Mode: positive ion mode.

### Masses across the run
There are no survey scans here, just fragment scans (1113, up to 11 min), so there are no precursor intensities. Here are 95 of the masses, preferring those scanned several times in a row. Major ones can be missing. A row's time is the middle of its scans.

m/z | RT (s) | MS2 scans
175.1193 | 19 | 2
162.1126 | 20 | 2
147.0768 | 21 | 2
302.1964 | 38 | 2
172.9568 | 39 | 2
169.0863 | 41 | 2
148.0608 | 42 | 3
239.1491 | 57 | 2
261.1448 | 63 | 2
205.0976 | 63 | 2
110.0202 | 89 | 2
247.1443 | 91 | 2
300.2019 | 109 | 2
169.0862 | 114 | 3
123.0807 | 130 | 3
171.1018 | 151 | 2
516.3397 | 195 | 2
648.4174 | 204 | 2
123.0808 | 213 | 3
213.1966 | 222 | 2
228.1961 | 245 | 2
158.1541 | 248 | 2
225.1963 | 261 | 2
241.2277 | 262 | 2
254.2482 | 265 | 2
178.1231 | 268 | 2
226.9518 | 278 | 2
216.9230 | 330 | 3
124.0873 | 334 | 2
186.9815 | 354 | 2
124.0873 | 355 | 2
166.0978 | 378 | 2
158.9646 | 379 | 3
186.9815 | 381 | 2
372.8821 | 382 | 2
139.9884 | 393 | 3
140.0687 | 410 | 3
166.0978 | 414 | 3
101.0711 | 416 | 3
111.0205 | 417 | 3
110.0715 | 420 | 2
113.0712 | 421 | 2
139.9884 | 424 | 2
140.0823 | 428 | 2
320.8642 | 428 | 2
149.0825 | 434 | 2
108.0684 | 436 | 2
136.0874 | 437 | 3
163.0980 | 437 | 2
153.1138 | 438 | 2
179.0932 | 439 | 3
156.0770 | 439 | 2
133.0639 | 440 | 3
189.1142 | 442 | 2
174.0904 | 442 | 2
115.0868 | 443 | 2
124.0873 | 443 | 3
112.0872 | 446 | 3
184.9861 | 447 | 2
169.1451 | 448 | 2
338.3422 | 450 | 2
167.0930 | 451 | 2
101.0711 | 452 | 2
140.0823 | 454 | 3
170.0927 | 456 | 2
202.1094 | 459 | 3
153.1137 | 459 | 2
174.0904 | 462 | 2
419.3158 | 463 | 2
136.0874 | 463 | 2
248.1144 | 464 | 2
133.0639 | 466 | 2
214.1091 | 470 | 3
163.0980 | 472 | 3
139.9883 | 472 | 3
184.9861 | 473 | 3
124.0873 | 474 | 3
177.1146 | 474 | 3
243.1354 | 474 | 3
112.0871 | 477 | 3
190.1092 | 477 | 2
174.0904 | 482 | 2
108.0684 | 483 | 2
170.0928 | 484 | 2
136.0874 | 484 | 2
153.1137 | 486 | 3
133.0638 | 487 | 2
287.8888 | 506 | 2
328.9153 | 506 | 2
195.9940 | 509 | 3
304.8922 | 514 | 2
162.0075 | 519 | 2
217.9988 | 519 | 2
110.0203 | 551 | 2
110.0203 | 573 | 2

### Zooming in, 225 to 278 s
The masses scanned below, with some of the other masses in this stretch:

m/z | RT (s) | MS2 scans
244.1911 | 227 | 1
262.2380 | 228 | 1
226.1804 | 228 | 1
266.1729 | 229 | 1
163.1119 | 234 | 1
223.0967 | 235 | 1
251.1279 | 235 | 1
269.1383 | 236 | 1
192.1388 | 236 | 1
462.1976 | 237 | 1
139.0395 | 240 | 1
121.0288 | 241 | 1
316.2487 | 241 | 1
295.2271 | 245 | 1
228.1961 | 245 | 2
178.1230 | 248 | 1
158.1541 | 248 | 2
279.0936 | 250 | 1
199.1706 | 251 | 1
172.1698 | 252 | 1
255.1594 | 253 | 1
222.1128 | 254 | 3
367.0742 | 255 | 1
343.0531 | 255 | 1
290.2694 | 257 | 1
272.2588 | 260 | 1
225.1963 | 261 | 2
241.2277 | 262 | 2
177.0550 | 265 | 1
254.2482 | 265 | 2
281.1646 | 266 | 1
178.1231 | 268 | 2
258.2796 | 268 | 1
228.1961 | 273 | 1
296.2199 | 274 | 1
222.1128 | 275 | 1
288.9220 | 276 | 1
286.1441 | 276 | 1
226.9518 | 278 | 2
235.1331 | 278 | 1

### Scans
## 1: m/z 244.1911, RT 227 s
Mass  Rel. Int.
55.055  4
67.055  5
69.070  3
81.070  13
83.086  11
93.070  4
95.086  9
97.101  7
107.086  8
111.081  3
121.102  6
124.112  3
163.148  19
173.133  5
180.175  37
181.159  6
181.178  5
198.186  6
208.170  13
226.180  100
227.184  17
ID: Ion C13H26NO3+, likely [M+H]+ of C13H25NO3; structure open.
Fragment ions:
  226.180: C13H24NO2+
  208.170: C13H22NO+
  198.186: C12H24NO+
  181.159: C12H21O+
  180.175: C12H22N+
  173.133: C13H17+
  163.148: C12H19+
  121.102: C9H13+
  107.086: C8H11+
  97.101: C7H13+
  95.086: C7H11+
  93.070: C7H9+
  83.086: C6H11+
  81.070: C6H9+
  67.055: C5H7+
Candidates for C13H25NO3 [M+H]+, with the chance of each:
  13-amino-13-oxotridecanoic acid, NC(=O)CCCCCCCCCCCC(=O)O (in silico), p=0.21
  none of these, p=0.79

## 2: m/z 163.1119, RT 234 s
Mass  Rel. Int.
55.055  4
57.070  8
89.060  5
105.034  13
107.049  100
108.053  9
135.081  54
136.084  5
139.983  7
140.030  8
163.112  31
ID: Ion formula C11H15O+; adduct and structure open.
Fragment ions:
  163.112: C11H15O+ precursor
  135.081: C9H11O+
  107.049: C7H7O+
  105.034: C7H5O+
  57.070: C4H9+
  55.055: C4H7+
Candidates for C11H16O2 [M+H-H2O]+, with the chance of each:
  1-(4-ethoxyphenyl)propan-1-ol, CCOc1ccc(C(O)CC)cc1, p=0.18
  none of these, p=0.82

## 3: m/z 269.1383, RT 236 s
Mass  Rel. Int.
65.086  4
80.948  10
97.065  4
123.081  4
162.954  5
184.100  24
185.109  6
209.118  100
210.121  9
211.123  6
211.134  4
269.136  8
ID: Ion formula C14H21O5+; adduct and structure open. This ion alone may not settle the call.
Fragment ions:
  269.136: C14H21O5+ precursor
  211.134: C12H19O3+
  209.118: C12H17O3+
  123.081: C8H11O+
  97.065: C6H9O+

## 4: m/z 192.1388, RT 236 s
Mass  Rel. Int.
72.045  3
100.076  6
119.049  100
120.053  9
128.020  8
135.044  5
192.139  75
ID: Ion formula C12H18NO+; adduct and structure open.
Fragment ions:
  192.139: C12H18NO+ precursor
  119.049: C8H7O+
  100.076: C5H10NO+

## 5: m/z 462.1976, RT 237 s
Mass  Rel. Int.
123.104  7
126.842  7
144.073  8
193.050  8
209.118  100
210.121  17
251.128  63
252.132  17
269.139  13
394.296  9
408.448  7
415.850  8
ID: Ion C20H32NO11+, likely [M+NH4]+ of C20H28O11; structure open.
Fragment ions:
  269.139: C14H21O5+
  251.128: C14H19O4+
  209.118: C12H17O3+
  193.050: C10H9O4+

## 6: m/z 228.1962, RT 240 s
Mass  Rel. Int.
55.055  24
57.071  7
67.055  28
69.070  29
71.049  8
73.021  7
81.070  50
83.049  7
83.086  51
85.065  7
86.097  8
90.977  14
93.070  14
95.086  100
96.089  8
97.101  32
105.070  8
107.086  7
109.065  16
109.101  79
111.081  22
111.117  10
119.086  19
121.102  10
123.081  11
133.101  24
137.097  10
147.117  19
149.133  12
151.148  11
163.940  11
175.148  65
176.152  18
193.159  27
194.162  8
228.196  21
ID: Ion formula C13H26NO2+; adduct and structure open.
Fragment ions:
  228.196: C13H26NO2+ precursor
  193.159: C13H21O+
  175.148: C13H19+
  151.148: C11H19+
  149.133: C11H17+
  147.117: C11H15+
  133.101: C10H13+
  123.081: C8H11O+
  121.102: C9H13+
  119.086: C9H11+
  111.117: C8H15+
  111.081: C7H11O+
  109.101: C8H13+
  109.065: C7H9O+
  107.086: C8H11+
  105.070: C8H9+
  97.101: C7H13+
  95.086: C7H11+
  93.070: C7H9+
  86.097: C5H12N+
  85.065: C5H9O+
  83.086: C6H11+
  83.049: C5H7O+
  81.070: C6H9+
  71.049: C4H7O+
  69.070: C5H9+
  67.055: C5H7+
  57.071: C4H9+
  55.055: C4H7+

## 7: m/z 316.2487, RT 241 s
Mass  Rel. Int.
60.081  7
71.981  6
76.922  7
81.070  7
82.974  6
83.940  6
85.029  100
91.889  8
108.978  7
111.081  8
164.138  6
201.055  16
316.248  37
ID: Ion formula C17H34NO4+; adduct and structure open. Likely class: Fatty Acyls.
Fragment ions:
  316.248: C17H34NO4+ precursor
  111.081: C7H11O+
  85.029: C4H5O2+
  81.070: C6H9+
  60.081: C3H10N+

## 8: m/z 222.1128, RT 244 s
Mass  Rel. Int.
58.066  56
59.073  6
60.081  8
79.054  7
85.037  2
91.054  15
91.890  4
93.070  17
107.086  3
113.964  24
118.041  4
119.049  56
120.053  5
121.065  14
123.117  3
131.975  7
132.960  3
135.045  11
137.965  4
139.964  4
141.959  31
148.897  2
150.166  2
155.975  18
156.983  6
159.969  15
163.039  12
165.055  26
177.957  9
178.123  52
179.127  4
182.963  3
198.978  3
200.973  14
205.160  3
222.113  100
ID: Ion formula C12H16NO3+; adduct and structure open.
Fragment ions:
  222.113: C12H16NO3+ precursor
  178.123: C11H16NO+
  165.055: C9H9O3+
  163.039: C9H7O3+
  135.045: C8H7O2+
  123.117: C9H15+
  121.065: C8H9O+
  119.049: C8H7O+
  107.086: C8H11+
  93.070: C7H9+
  91.054: C7H7+
  79.054: C6H7+
  60.081: C3H10N+
  58.066: C3H8N+

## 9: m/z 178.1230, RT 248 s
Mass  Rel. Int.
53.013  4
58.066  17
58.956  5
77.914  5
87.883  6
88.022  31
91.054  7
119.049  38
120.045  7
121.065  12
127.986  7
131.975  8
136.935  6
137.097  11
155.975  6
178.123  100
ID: Ion formula C11H16NO+; adduct and structure open.
Fragment ions:
  178.123: C11H16NO+ precursor
  137.097: C9H13O+
  121.065: C8H9O+
  120.045: C7H6NO+
  119.049: C8H7O+
  91.054: C7H7+
  58.066: C3H8N+
Candidates for C11H16NO [M]+, with the chance of each:
  (2-formylphenyl)methyl-trimethylazanium, C[N+](C)(C)Cc1ccccc1C=O, p=0.19
  [(E)-2-(4-hydroxyphenyl)ethenyl]-trimethylazanium, C[N+](C)(C)C=Cc1ccc(O)cc1, p=0.09
  (3-formylphenyl)methyl-trimethylazanium, C[N+](C)(C)Cc1cccc(C=O)c1, p=0.05
  trimethyl(phenacyl)azanium, C[N+](C)(C)CC(=O)c1ccccc1, p=0.04
  none of these, p=0.63

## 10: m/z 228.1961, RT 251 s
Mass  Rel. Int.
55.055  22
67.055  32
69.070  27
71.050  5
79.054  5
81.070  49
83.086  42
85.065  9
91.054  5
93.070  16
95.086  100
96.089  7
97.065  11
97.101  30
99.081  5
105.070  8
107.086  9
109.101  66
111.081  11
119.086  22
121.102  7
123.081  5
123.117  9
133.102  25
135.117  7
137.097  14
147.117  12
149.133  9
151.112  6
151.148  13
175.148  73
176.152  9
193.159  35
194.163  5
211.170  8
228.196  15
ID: Ion formula C13H26NO2+; adduct and structure open.
Fragment ions:
  228.196: C13H26NO2+ precursor
  211.170: C13H23O2+
  193.159: C13H21O+
  175.148: C13H19+
  151.148: C11H19+
  151.112: C10H15O+
  149.133: C11H17+
  147.117: C11H15+
  135.117: C10H15+
  133.102: C10H13+
  123.117: C9H15+
  123.081: C8H11O+
  121.102: C9H13+
  119.086: C9H11+
  111.081: C7H11O+
  109.101: C8H13+
  107.086: C8H11+
  105.070: C8H9+
  99.081: C6H11O+
  97.101: C7H13+
  97.065: C6H9O+
  95.086: C7H11+
  93.070: C7H9+
  91.054: C7H7+
  85.065: C5H9O+
  83.086: C6H11+
  81.070: C6H9+
  79.054: C6H7+
  71.050: C4H7O+
  69.070: C5H9+
  67.055: C5H7+
  55.055: C4H7+

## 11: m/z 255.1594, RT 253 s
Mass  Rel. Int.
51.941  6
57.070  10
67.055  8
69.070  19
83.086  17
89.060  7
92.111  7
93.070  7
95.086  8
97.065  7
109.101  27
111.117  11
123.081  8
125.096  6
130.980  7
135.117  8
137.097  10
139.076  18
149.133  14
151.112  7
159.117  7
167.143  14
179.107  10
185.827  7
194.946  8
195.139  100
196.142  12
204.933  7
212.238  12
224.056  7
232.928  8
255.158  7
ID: Ion C14H23O4+, likely [M+H]+ of C14H22O4; structure open.
Fragment ions:
  255.158: C14H23O4+ precursor
  195.139: C12H19O2+
  179.107: C11H15O2+
  167.143: C11H19O+
  159.117: C12H15+
  151.112: C10H15O+
  149.133: C11H17+
  139.076: C8H11O2+
  137.097: C9H13O+
  135.117: C10H15+
  125.096: C8H13O+
  123.081: C8H11O+
  111.117: C8H15+
  109.101: C8H13+
  97.065: C6H9O+
  95.086: C7H11+
  93.070: C7H9+
  83.086: C6H11+
  69.070: C5H9+
  67.055: C5H7+
  57.070: C4H9+

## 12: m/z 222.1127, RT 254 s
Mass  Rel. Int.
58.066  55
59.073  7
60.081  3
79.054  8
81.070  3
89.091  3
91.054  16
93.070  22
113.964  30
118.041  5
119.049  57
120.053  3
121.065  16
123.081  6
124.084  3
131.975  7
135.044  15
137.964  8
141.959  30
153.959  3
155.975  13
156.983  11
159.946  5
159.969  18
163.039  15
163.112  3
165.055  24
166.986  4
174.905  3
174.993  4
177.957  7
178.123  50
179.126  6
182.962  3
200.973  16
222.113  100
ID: Ion formula C12H16NO3+; adduct and structure open.
Fragment ions:
  222.113: C12H16NO3+ precursor
  178.123: C11H16NO+
  165.055: C9H9O3+
  163.112: C11H15O+
  163.039: C9H7O3+
  135.044: C8H7O2+
  123.081: C8H11O+
  121.065: C8H9O+
  119.049: C8H7O+
  93.070: C7H9+
  91.054: C7H7+
  81.070: C6H9+
  79.054: C6H7+
  60.081: C3H10N+
  58.066: C3H8N+

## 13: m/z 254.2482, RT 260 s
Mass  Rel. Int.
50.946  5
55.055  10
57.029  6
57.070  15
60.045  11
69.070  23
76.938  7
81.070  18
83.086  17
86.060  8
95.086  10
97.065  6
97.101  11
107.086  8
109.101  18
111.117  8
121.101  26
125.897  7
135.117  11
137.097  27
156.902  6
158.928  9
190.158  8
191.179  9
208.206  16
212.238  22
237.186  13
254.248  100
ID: Ion formula C16H32NO+; adduct and structure open.
Fragment ions:
  254.248: C16H32NO+ precursor
  212.238: C14H30N+
  208.206: C14H26N+
  191.179: C14H23+
  137.097: C9H13O+
  135.117: C10H15+
  121.101: C9H13+
  111.117: C8H15+
  109.101: C8H13+
  107.086: C8H11+
  97.101: C7H13+
  97.065: C6H9O+
  95.086: C7H11+
  86.060: C4H8NO+
  83.086: C6H11+
  81.070: C6H9+
  69.070: C5H9+
  60.045: C2H6NO+
  57.070: C4H9+
  55.055: C4H7+

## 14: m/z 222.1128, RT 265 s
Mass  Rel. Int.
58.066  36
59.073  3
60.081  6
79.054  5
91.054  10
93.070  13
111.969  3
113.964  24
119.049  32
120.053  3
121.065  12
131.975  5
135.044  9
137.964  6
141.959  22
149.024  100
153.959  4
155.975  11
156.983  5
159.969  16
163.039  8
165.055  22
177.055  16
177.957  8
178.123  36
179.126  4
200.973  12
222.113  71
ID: Ion formula C12H16NO3+; adduct and structure open.
Fragment ions:
  222.113: C12H16NO3+ precursor
  178.123: C11H16NO+
  177.055: C10H9O3+
  165.055: C9H9O3+
  163.039: C9H7O3+
  149.024: C8H5O3+
  135.044: C8H7O2+
  121.065: C8H9O+
  119.049: C8H7O+
  93.070: C7H9+
  91.054: C7H7+
  79.054: C6H7+
  60.081: C3H10N+
  58.066: C3H8N+
Candidates for C12H16NO3 [M]+, with the chance of each:
  C[N+](C)(C)CC(=O)c1ccc(C(=O)O)cc1 (in silico), p=0.10
  [2-(1,3-benzodioxol-5-yl)-2-oxoethyl]-trimethylazanium, C[N+](C)(C)CC(=O)c1ccc2c(c1)OCO2, p=0.03
  none of these, p=0.87

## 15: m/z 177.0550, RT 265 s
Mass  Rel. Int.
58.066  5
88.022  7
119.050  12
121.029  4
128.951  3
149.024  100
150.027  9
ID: Ion formula C10H9O3+; adduct and structure open. May be an in-source fragment.
Fragment ions:
  149.024: C8H5O3+
  119.050: C8H7O+

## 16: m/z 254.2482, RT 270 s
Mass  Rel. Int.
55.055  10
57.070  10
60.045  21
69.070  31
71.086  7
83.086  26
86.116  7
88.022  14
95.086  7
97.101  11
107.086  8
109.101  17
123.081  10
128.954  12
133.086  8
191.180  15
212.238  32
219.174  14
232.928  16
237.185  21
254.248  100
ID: Ion formula C16H32NO+; adduct and structure open.
Fragment ions:
  254.248: C16H32NO+ precursor
  212.238: C14H30N+
  191.180: C14H23+
  123.081: C8H11O+
  109.101: C8H13+
  107.086: C8H11+
  97.101: C7H13+
  95.086: C7H11+
  83.086: C6H11+
  71.086: C5H11+
  69.070: C5H9+
  60.045: C2H6NO+
  57.070: C4H9+
  55.055: C4H7+

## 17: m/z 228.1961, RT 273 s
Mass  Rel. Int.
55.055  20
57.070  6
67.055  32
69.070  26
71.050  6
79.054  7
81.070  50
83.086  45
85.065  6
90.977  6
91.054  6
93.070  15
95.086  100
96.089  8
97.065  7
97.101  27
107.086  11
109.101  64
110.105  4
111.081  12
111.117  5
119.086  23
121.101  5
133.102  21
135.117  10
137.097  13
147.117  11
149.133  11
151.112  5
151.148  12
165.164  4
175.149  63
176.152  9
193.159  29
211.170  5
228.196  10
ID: Ion formula C13H26NO2+; adduct and structure open.
Fragment ions:
  228.196: C13H26NO2+ precursor
  211.170: C13H23O2+
  193.159: C13H21O+
  175.149: C13H19+
  165.164: C12H21+
  151.148: C11H19+
  151.112: C10H15O+
  149.133: C11H17+
  147.117: C11H15+
  135.117: C10H15+
  133.102: C10H13+
  121.101: C9H13+
  119.086: C9H11+
  111.117: C8H15+
  111.081: C7H11O+
  109.101: C8H13+
  107.086: C8H11+
  97.101: C7H13+
  97.065: C6H9O+
  95.086: C7H11+
  93.070: C7H9+
  91.054: C7H7+
  85.065: C5H9O+
  83.086: C6H11+
  81.070: C6H9+
  79.054: C6H7+
  71.050: C4H7O+
  69.070: C5H9+
  67.055: C5H7+
  57.070: C4H9+
  55.055: C4H7+

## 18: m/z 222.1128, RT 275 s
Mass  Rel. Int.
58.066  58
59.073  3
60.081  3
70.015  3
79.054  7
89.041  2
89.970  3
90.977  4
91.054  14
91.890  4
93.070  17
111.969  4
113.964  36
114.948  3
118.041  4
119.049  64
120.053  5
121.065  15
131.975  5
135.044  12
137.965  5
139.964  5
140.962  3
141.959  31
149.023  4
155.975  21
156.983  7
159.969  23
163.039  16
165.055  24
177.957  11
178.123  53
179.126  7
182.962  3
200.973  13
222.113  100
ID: Ion formula C12H16NO3+; adduct and structure open.
Fragment ions:
  222.113: C12H16NO3+ precursor
  178.123: C11H16NO+
  165.055: C9H9O3+
  163.039: C9H7O3+
  149.023: C8H5O3+
  135.044: C8H7O2+
  121.065: C8H9O+
  119.049: C8H7O+
  93.070: C7H9+
  91.054: C7H7+
  79.054: C6H7+
  60.081: C3H10N+
  58.066: C3H8N+

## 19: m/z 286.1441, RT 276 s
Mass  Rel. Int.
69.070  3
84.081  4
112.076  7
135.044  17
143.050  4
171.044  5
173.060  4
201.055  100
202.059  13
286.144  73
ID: Neutral formula C17H19NO3 ([M+H]+); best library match Piperine, SMILES c12ccc(C=CC=CC(=O)N3CCCCC3)cc1OCO2.
Fragment ions:
  286.144: C17H20NO3+ precursor
  201.055: C12H9O3+ (piece *C(=O)C=CC=Cc1ccc2c(c1)OCO2)
  173.060: C11H9O2+ (piece *C=CC=Cc1ccc2c(c1)OCO2)
  171.044: C11H7O2+
  143.050: C10H7O+
  135.044: C8H7O2+
  112.076: C6H10NO+ (piece *C(=O)N1CCCCC1)
  84.081: C5H10N+ tetrahydropyridinium (piperidine type)
  69.070: C5H9+

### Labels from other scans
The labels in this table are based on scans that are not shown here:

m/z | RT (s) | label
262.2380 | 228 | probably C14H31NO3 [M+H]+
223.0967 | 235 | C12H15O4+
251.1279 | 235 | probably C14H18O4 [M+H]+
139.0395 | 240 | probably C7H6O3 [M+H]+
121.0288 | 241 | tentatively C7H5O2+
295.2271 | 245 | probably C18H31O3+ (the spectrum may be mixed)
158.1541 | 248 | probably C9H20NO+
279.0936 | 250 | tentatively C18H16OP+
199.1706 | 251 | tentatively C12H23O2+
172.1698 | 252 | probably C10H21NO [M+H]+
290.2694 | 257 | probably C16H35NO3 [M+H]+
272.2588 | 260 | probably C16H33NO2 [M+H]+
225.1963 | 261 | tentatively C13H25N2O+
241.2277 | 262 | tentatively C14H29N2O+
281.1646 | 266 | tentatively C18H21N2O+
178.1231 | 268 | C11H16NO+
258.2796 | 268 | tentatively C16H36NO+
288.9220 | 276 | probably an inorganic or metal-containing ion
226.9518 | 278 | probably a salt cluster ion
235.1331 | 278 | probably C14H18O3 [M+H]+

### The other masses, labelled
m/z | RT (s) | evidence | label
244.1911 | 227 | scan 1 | probably C13H25NO3 [M+H]+
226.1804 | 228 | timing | probably [M+H-H2O]+ of the molecule that gives 244.1911 (C13H25NO3)
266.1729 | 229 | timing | probably [M+Na]+ of the molecule that gives 244.1911 (C13H25NO3)
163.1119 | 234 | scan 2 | C11H15O+
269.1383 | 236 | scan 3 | probably C14H21O5+
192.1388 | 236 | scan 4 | C12H18NO+
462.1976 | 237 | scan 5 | probably C20H28O11 [M+NH4]+
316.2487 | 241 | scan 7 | C17H34NO4+
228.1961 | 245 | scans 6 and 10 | C13H26NO2+
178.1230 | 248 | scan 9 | C11H16NO+
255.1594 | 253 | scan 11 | probably C14H22O4 [M+H]+
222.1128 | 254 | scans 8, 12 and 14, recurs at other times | C12H16NO3+ (perhaps background, or a peak's tail)
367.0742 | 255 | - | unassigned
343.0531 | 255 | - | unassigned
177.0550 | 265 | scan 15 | C10H9O3+
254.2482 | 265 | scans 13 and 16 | C16H32NO+
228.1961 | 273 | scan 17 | C13H26NO2+
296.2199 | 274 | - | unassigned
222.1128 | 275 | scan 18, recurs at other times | C12H16NO3+ (perhaps background, or a peak's tail)
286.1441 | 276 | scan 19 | putatively Piperine, C17H19NO3 [M+H]+

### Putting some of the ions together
- At 227 s, 3 masses probably come from one molecule, C13H25NO3: 244.1911 [M+H]+, 266.1729 [M+Na]+ and 226.1804 [M+H-H2O]+.